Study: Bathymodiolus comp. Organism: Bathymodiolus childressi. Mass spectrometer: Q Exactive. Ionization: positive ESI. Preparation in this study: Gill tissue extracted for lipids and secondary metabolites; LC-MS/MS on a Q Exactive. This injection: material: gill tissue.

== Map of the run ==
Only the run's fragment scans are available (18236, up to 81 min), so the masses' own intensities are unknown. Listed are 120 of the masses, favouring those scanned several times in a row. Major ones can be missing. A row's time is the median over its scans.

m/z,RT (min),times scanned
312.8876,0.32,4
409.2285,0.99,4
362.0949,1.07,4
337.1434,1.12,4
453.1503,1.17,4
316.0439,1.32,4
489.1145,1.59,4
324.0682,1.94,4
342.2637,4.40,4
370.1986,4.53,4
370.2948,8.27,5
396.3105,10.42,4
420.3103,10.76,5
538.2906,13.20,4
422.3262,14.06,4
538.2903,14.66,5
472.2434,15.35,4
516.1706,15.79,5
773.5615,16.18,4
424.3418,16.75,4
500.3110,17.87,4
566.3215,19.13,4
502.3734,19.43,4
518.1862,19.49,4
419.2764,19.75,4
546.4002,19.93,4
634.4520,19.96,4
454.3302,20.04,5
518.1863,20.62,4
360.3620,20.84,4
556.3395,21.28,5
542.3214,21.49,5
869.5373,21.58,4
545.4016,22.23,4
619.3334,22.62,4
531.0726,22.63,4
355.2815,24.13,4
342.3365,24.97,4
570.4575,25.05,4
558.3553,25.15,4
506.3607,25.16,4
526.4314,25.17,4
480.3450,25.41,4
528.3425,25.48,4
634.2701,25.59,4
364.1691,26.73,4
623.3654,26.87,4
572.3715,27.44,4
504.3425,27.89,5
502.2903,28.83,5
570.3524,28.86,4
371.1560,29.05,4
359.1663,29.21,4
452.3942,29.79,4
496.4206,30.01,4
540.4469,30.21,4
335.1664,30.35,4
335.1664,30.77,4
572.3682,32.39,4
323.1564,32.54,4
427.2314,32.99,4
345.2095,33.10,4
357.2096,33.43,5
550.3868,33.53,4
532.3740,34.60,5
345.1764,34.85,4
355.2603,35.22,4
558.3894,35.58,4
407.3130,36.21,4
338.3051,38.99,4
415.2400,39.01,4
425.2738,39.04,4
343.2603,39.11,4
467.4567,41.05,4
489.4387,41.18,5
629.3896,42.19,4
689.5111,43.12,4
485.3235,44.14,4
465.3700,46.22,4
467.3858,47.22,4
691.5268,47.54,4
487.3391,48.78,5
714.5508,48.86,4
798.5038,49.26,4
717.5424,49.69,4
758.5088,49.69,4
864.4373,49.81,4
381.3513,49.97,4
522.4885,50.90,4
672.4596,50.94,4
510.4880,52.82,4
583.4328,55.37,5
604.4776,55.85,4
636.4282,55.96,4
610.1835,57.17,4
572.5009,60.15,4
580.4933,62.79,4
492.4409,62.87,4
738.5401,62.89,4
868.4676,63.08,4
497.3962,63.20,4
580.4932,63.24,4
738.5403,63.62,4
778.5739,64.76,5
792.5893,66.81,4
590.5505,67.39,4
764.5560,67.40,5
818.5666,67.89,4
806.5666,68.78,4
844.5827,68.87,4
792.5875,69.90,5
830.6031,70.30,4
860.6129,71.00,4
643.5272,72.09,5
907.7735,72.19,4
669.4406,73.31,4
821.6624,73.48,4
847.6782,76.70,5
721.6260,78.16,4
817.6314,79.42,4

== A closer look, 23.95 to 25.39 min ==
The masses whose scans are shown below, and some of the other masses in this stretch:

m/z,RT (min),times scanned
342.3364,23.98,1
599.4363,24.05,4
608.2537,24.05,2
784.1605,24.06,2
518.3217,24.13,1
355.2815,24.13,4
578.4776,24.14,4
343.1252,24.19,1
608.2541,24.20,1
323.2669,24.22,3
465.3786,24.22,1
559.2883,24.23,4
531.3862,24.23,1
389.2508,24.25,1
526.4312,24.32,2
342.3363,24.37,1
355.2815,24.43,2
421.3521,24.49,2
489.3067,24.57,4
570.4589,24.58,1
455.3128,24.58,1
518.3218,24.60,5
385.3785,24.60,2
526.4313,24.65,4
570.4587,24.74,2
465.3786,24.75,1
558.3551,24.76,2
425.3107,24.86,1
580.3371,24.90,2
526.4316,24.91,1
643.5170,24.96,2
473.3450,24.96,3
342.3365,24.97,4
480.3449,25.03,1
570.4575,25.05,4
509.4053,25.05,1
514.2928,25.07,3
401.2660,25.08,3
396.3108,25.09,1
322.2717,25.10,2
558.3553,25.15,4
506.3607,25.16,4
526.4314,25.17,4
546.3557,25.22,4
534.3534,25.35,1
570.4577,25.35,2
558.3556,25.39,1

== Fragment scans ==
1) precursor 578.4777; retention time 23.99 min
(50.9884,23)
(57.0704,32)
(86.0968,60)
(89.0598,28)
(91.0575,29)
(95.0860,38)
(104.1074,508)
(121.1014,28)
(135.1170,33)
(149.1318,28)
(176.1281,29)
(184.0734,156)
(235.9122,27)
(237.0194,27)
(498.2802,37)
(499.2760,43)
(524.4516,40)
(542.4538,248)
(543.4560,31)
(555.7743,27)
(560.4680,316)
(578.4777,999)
Mass differences fit H2O to 560.4680. Small ions: 135.1170 C10H15+, 121.1014 C9H13+, 104.1074 C5H14NO+, 95.0860 C7H11+, 89.0598 C4H9O2+, 86.0968 C5H12N+, 57.0704 C4H9+. Possible markers: 104.1074 (choline).

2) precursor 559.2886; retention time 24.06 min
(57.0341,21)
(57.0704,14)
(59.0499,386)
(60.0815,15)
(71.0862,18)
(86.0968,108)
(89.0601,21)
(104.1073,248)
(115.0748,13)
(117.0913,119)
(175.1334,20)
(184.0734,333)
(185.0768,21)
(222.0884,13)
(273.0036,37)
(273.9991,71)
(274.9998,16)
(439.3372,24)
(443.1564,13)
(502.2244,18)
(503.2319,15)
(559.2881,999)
Small ions: 117.0913 C6H13O2+, 104.1073 C5H14NO+, 89.0601 C4H9O2+, 86.0968 C5H12N+, 57.0341 C3H5O+. Possible markers: 104.1073 (choline).

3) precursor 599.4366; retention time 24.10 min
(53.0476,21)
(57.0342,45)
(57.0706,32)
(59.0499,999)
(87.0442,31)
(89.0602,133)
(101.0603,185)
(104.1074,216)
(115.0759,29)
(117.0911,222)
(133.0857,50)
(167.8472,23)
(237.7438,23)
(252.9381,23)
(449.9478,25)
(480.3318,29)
[M+H]+ of C30H62O11; a weak lead is CC(O)COC(C)COC(C)COC(C)COC(C)COCC(C)OCC(C)OCC(C)OCC(C)OCC(C)O or something close to it. Estimated probability 0.52.
Peaks:
  57.0342: C3H5O+
  59.0499: C3H7O+
  89.0602: C4H9O2+
  101.0603: C5H9O2+
  117.0911: C6H13O2+
  133.0857: C6H13O3+

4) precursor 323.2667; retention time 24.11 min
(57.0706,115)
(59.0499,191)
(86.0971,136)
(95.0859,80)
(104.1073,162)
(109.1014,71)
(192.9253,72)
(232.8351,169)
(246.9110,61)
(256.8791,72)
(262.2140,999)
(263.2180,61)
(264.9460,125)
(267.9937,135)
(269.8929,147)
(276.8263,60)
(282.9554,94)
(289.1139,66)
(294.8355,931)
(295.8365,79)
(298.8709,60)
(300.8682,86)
Small ions: 109.1014 C8H13+, 104.1073 C5H14NO+, 95.0859 C7H11+, 86.0971 C5H12N+. Possible markers: 104.1073 (choline).

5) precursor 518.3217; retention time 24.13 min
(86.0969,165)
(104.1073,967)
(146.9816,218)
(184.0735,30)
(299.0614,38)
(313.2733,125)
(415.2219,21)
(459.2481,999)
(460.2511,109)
[M+Na]+ of LPC 16:0, C24H50NO7P; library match, given at the level the spectrum supports.
Peaks:
  86.0969: C5H12N+
  104.1073: C5H14NO+
  146.9816: C2H5NaO4P+
  415.2219: C19H37NaO6P+
  459.2481: C21H41NaO7P+ (C3H9N lost)

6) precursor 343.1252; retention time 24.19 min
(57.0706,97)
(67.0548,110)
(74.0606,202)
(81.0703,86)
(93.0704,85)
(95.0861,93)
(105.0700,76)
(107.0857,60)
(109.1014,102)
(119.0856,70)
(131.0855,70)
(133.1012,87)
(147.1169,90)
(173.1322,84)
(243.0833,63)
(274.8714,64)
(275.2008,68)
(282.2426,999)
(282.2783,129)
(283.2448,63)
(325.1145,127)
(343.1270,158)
Small ions: 147.1169 C11H15+, 133.1012 C10H13+, 131.0855 C10H11+, 119.0856 C9H11+, 109.1014 C8H13+, 107.0857 C8H11+, 105.0700 C8H9+, 95.0861 C7H11+, 93.0704 C7H9+, 81.0703 C6H9+, 74.0606 C3H8NO+, 67.0548 C5H7+.

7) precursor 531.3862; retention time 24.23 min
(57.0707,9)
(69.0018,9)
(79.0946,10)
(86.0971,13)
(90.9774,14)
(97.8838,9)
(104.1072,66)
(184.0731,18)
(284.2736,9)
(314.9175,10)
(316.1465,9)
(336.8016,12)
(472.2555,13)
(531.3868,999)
Small ions: 104.1072 C5H14NO+, 86.0971 C5H12N+. Possible markers: 104.1072 (choline).

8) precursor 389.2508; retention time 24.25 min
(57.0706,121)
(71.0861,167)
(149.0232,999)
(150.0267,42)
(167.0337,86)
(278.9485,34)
Small ions: 71.0861 C5H11+. Candidate ion formulas, none certain: C18H38NaO7+, score 0.17.

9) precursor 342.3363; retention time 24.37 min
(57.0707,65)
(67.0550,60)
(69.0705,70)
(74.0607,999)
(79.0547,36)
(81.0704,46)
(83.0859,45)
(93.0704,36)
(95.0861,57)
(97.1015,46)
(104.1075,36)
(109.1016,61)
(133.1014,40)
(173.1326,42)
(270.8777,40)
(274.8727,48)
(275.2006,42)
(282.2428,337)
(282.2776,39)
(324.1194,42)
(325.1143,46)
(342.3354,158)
C21H44NO2+; most likely C21H43NO2 as [M+H]+. No structure assigned. Estimated probability 0.82.
Peaks:
  57.0707: C4H9+
  67.0550: C5H7+
  69.0705: C5H9+
  74.0607: C3H8NO+
  81.0704: C6H9+
  83.0859: C6H11+
  95.0861: C7H11+
  97.1015: C7H13+
  109.1016: C8H13+
  342.3354: precursor

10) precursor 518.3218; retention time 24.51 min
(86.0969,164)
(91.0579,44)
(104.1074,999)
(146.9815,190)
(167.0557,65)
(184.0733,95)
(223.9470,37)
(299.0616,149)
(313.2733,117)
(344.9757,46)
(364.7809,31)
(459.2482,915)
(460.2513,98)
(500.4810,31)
Lipid LPC 16:0 (C24H50NO7P, [M+Na]+), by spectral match. Branching and the place of the chain on the backbone are not determined.
Peaks:
  86.0969: C5H12N+
  104.1074: C5H14NO+
  146.9815: C2H5NaO4P+
  459.2482: C21H41NaO7P+ (C3H9N lost)

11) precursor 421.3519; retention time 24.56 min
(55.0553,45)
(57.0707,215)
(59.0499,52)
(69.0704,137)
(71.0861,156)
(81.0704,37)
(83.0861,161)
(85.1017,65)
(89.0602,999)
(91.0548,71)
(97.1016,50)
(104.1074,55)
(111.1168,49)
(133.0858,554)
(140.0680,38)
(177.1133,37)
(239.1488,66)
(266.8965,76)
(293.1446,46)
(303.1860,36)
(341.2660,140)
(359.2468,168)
C23H49O6+; most likely C23H48O6 as [M+H]+. No structure assigned. Estimated probability 0.98.
Peaks:
  55.0553: C4H7+
  57.0707: C4H9+
  59.0499: C3H7O+
  69.0704: C5H9+
  71.0861: C5H11+
  83.0861: C6H11+
  85.1017: C6H13+
  91.0548: C7H7+
  97.1016: C7H13+
  111.1168: C8H15+
  239.1488: C10H23O6+

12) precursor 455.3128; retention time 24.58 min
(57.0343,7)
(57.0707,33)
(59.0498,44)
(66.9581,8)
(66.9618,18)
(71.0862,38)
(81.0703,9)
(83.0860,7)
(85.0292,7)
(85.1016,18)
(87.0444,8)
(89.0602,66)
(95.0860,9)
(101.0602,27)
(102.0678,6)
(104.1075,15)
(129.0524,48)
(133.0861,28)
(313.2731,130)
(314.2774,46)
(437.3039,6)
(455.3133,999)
Small ions: 133.0861 C6H13O3+, 104.1075 C5H14NO+, 101.0602 C5H9O2+, 95.0860 C7H11+, 89.0602 C4H9O2+, 87.0444 C4H7O2+, 85.1016 C6H13+, 85.0292 C4H5O2+, 83.0860 C6H11+, 81.0703 C6H9+, 71.0862 C5H11+, 59.0498 C3H7O+. Possible markers: 133.0861 (polyethylene glycol unit), 89.0602 (polyethylene glycol unit).

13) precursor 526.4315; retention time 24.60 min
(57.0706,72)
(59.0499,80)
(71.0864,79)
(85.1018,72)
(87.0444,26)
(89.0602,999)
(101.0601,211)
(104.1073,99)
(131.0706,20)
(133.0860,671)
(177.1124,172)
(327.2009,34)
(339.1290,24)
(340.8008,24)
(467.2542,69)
C27H60NO8+; most likely C27H56O8 as [M+NH4]+. No structure assigned. Estimated probability 0.94.
Chance of each structure for C27H56O8 [M+NH4]+:
  CCCCCCCCCCCCCOCCOCCOCCOCCOCCOCCOCCO, p=0.19
  CCCCCCCCCCCC(C)OCCOCCOCCOCCOCCOCCOCCO (in silico), p=0.10
  something else, p=0.71
Peaks:
  57.0706: C4H9+
  59.0499: C3H7O+
  71.0864: C5H11+
  85.1018: C6H13+
  101.0601: C5H9O2+

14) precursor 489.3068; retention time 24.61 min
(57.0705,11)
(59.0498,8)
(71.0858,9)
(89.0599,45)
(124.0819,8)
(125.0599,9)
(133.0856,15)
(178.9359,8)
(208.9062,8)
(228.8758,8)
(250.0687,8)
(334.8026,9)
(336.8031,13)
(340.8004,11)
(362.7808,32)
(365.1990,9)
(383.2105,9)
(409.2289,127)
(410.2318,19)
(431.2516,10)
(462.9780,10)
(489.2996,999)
Small ions: 125.0599 C7H9O2+, 89.0599 C4H9O2+, 71.0858 C5H11+, 59.0498 C3H7O+, 57.0705 C4H9+. Possible markers: 89.0599 (polyethylene glycol unit).

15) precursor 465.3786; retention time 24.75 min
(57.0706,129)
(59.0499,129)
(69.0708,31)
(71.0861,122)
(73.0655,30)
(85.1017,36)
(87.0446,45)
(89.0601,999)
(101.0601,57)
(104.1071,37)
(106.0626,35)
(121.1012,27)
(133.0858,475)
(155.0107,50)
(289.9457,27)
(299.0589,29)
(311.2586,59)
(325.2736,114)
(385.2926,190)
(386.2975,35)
C25H53O7+; most likely C25H52O7 as [M+H]+. No structure assigned. Estimated probability 0.87.
Chance of each structure for C25H52O7 [M+H]+:
  CCCCCCCCCCCCCOCCOCCOCCOCCOCCOCCO, p=0.34
  CCCCCCCCCCCCOCC(C)OCCOCCOCCOCCOCCO (in silico), p=0.03
  CCCCCCCCCCCCOCCCOCCOCCOCCOCCOCCO (in silico), p=0.03
  something else, p=0.60
Peaks:
  57.0706: C4H9+
  59.0499: C3H7O+
  71.0861: C5H11+
  87.0446: C4H7O2+
  101.0601: C5H9O2+

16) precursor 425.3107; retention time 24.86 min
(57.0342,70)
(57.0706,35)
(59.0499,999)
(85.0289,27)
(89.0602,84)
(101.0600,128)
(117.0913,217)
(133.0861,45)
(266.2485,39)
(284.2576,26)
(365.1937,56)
Likely PPG (7), CC(O)COC(C)COC(C)COC(C)COC(C)COC(C)COC(C)CO (C21H44O8, [M+H]+). Estimated probability 0.71.
Chance of each structure for C21H44O8 [M+H]+:
  PPG (7), CC(O)COC(C)COC(C)COC(C)COC(C)COC(C)COC(C)CO, p=0.71
  something else, p=0.29
Peaks:
  57.0342: C3H5O+
  59.0499: C3H7O+
  89.0602: C4H9O2+ from *COC(C)CO
  101.0600: C5H9O2+
  117.0913: C6H13O2+
  133.0861: C6H13O3+

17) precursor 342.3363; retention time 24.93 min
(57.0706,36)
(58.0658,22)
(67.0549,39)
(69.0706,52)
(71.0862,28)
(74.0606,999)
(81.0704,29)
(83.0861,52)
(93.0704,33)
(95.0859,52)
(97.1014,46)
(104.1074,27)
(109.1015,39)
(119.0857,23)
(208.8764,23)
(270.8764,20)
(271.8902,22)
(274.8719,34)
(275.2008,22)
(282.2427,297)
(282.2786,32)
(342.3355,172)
C21H44NO2+; most likely C21H43NO2 as [M+H]+. No structure assigned. Estimated probability 0.84.
Peaks:
  69.0706: C5H9+
  74.0606: C3H8NO+
  83.0861: C6H11+
  95.0859: C7H11+
  97.1014: C7H13+
  342.3355: precursor

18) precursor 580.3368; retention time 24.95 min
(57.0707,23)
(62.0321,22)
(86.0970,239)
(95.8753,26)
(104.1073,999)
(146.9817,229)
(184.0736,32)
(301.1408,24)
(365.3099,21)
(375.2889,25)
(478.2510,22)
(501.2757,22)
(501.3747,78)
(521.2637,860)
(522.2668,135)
Tentatively the lipid LPC 21:4 (C29H52NO7P, [M+Na]+). Estimated probability 0.64.
Peaks:
  86.0970: C5H12N+
  104.1073: C5H14NO+
  146.9817: C2H5NaO4P+
  521.2637: C26H43NaO7P+ (C3H9N lost)

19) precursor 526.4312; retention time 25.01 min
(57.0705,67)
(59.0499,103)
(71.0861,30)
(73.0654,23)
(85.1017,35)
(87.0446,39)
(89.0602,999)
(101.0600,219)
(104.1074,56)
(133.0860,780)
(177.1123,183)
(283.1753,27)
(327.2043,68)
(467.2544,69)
C27H60NO8+; most likely C27H56O8 as [M+NH4]+. No structure assigned. Estimated probability 0.95. Likely class: Organooxygen compounds.
Chance of each structure for C27H56O8 [M+NH4]+:
  CCCCCCCCCCCCCOCCOCCOCCOCCOCCOCCOCCO, p=0.19
  CCCCCCCCCCCC(C)OCCOCCOCCOCCOCCOCCOCCO (in silico), p=0.10
  something else, p=0.71
Peaks:
  57.0705: C4H9+
  59.0499: C3H7O+
  101.0600: C5H9O2+

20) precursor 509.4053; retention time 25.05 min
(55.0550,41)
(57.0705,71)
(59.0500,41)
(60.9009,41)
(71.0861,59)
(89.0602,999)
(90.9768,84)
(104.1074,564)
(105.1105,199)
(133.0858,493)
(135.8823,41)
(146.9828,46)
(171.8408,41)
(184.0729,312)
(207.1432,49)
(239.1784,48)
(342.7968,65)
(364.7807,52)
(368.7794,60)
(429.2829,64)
Small ions: 133.0858 C6H13O3+, 104.1074 C5H14NO+, 89.0602 C4H9O2+, 71.0861 C5H11+, 57.0705 C4H9+. Possible markers: 133.0858 (polyethylene glycol unit), 104.1074 (choline), 89.0602 (polyethylene glycol unit).

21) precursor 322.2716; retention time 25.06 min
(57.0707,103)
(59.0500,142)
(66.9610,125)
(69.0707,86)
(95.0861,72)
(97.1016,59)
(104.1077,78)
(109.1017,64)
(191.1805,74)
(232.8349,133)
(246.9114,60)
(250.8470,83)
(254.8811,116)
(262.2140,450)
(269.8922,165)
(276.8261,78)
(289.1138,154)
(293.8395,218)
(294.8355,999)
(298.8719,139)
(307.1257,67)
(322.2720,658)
Small ions: 109.1017 C8H13+, 104.1077 C5H14NO+, 97.1016 C7H13+, 95.0861 C7H11+.

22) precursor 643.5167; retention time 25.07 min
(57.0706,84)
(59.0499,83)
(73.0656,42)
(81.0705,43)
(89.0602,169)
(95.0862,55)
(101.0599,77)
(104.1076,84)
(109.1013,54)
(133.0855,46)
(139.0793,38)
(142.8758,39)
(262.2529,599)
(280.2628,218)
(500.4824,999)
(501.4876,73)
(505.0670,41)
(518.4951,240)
[M+H]+ of C36H71N2O5P; a weak lead is CCCCCCCCCC=CCCC=CC(O)C(COP(=O)(O)CCN)NC(=O)CCCCCCCCCCCCCCC or something close to it. Estimated probability 0.52.
Chance of each structure for C36H71N2O5P [M+H]+:
  CCCCCCCCCC=CCCC=CC(O)C(COP(=O)(O)CCN)NC(=O)CCCCCCCCCCCCCCC, p=0.37
  something else, p=0.63
Peaks:
  57.0706: C4H9+
  59.0499: C3H7O+
  73.0656: C4H9O+
  81.0705: C6H9+
  95.0862: C7H11+
  101.0599: C5H9O2+
  104.1076: C5H14NO+
  109.1013: C8H13+
  262.2529: C18H32N+
  500.4824: C34H62NO+
  518.4951: C34H64NO2+

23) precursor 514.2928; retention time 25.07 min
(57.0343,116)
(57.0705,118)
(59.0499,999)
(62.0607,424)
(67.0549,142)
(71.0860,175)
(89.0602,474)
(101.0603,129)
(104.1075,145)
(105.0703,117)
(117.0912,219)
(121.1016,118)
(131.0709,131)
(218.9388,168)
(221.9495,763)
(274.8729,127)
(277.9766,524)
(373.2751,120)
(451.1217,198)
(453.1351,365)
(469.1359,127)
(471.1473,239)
Mass differences fit C2H8NO4P to 373.2751. Small ions: 131.0709 C6H11O3+, 121.1016 C9H13+, 117.0912 C6H13O2+, 105.0703 C8H9+, 104.1075 C5H14NO+, 101.0603 C5H9O2+, 89.0602 C4H9O2+, 71.0860 C5H11+, 67.0549 C5H7+, 62.0607 C2H8NO+, 57.0705 C4H9+. Possible markers: 89.0602 (polyethylene glycol unit).

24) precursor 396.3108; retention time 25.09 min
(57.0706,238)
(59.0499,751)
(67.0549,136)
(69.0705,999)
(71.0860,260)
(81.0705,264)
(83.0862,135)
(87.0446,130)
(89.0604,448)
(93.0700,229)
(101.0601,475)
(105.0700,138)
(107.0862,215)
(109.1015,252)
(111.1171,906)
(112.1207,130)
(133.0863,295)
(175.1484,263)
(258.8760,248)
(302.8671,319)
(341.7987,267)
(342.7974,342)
C23H42NO4+; most likely C23H38O4 as [M+NH4]+. No structure assigned. Estimated probability 0.97.
Peaks:
  57.0706: C4H9+
  59.0499: C3H7O+
  67.0549: C5H7+
  69.0705: C5H9+
  71.0860: C5H11+
  81.0705: C6H9+
  83.0862: C6H11+
  87.0446: C4H7O2+
  93.0700: C7H9+
  101.0601: C5H9O2+
  105.0700: C8H9+
  107.0862: C8H11+
  109.1015: C8H13+
  111.1171: C8H15+
  175.1484: C13H19+

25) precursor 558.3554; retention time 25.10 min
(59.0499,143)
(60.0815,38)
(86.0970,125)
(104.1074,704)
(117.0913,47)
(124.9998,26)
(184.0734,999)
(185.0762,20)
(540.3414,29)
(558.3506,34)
LPC 21:4, C29H52NO7P, [M+H]+; lysophosphatidylcholine by its class-specific fragments.
Peaks:
  59.0499: C3H7O+
  86.0970: C5H12N+
  104.1074: C5H14NO+
  117.0913: C6H13O2+
  184.0734: C5H15NO4P+
  558.3506: precursor

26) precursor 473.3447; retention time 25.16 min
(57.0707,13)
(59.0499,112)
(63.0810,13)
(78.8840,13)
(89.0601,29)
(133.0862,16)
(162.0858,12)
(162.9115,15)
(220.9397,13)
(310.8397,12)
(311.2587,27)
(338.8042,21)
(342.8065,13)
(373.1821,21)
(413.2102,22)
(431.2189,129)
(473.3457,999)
Small ions: 133.0862 C6H13O3+, 89.0601 C4H9O2+. Possible markers: 89.0601 (polyethylene glycol unit).

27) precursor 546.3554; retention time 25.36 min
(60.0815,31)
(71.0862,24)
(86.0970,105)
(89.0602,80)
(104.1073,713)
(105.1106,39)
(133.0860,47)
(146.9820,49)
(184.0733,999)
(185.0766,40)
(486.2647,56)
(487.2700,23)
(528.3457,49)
Likely the lipid LPC 20:3 (C28H52NO7P, [M+H]+). Estimated probability 0.70.
Peaks:
  86.0970: C5H12N+
  104.1073: C5H14NO+
  184.0733: C5H15NO4P+
  528.3457: C28H51NO6P+ (H2O lost)

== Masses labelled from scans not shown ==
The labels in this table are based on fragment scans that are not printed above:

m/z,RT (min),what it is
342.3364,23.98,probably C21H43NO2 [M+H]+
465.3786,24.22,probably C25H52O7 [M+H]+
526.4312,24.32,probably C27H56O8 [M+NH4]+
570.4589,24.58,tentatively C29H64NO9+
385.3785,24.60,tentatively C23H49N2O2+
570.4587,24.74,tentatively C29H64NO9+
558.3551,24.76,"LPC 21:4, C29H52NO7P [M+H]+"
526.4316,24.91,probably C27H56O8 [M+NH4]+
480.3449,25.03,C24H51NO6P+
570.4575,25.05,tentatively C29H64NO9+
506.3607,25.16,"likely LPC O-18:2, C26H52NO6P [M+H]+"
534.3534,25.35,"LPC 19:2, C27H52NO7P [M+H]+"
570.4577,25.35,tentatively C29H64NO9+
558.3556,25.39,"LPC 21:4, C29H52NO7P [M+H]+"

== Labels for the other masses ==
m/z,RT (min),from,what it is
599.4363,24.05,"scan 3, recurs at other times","tentatively CC(O)COC(C)COC(C)COC(C)COC(C)COCC(C)OCC(C)OCC(C)OCC(C)OCC(C)O or an isomer, C30H62O11 [M+H]+, usually a lab contaminant (perhaps background, or a peak's tail)"
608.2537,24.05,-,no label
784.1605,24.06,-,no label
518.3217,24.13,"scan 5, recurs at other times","putatively LPC 16:0, C24H50NO7P [M+Na]+ (perhaps background, or a peak's tail)"
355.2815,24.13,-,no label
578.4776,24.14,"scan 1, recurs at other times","no label (perhaps background, or a peak's tail)"
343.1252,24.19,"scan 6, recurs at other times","no label (perhaps background, or a peak's tail)"
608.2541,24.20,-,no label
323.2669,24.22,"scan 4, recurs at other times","no label (perhaps background, or a peak's tail)"
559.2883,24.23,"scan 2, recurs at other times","no label (perhaps background, or a peak's tail)"
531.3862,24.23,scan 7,no label
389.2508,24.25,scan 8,no label
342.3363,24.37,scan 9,probably C21H43NO2 [M+H]+
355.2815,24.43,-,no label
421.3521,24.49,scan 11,probably C23H48O6 [M+H]+
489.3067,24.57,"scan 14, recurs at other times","no label (perhaps background, or a peak's tail)"
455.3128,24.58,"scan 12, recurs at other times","no label (perhaps background, or a peak's tail)"
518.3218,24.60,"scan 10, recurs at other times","putatively LPC 16:0, C24H50NO7P [M+Na]+ (perhaps background, or a peak's tail)"
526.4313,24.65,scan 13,probably C27H56O8 [M+NH4]+
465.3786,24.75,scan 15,probably C25H52O7 [M+H]+
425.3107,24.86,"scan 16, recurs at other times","likely PPG (7), C21H44O8 [M+H]+, usually a lab contaminant (perhaps background, or a peak's tail)"
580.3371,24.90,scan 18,"tentatively LPC 21:4, C29H52NO7P [M+Na]+"
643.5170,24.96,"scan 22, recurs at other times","tentatively CCCCCCCCCC=CCCC=CC(O)C(COP(=O)(O)CCN)NC(=O)CCCCCCCCCCCCCCC or an isomer, C36H71N2O5P [M+H]+ (perhaps background, or a peak's tail)"
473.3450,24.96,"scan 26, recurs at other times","no label (perhaps background, or a peak's tail)"
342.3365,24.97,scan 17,probably C21H43NO2 [M+H]+
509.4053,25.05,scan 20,no label
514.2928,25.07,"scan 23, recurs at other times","no label (perhaps background, or a peak's tail)"
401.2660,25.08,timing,probably [M+Na]+ of the molecule that gives 396.3108 (C23H38O4)
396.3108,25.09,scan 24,probably C23H38O4 [M+NH4]+
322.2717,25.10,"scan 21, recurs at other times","no label (perhaps background, or a peak's tail)"
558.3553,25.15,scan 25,"LPC 21:4, C29H52NO7P [M+H]+"
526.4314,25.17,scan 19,probably C27H56O8 [M+NH4]+
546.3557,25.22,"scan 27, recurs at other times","likely LPC 20:3, C28H52NO7P [M+H]+ (perhaps background, or a peak's tail)"

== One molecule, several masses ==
- At 25.09 min, 2 masses probably come from one molecule, C23H38O4: 396.3108 [M+NH4]+ and 401.2660 [M+Na]+.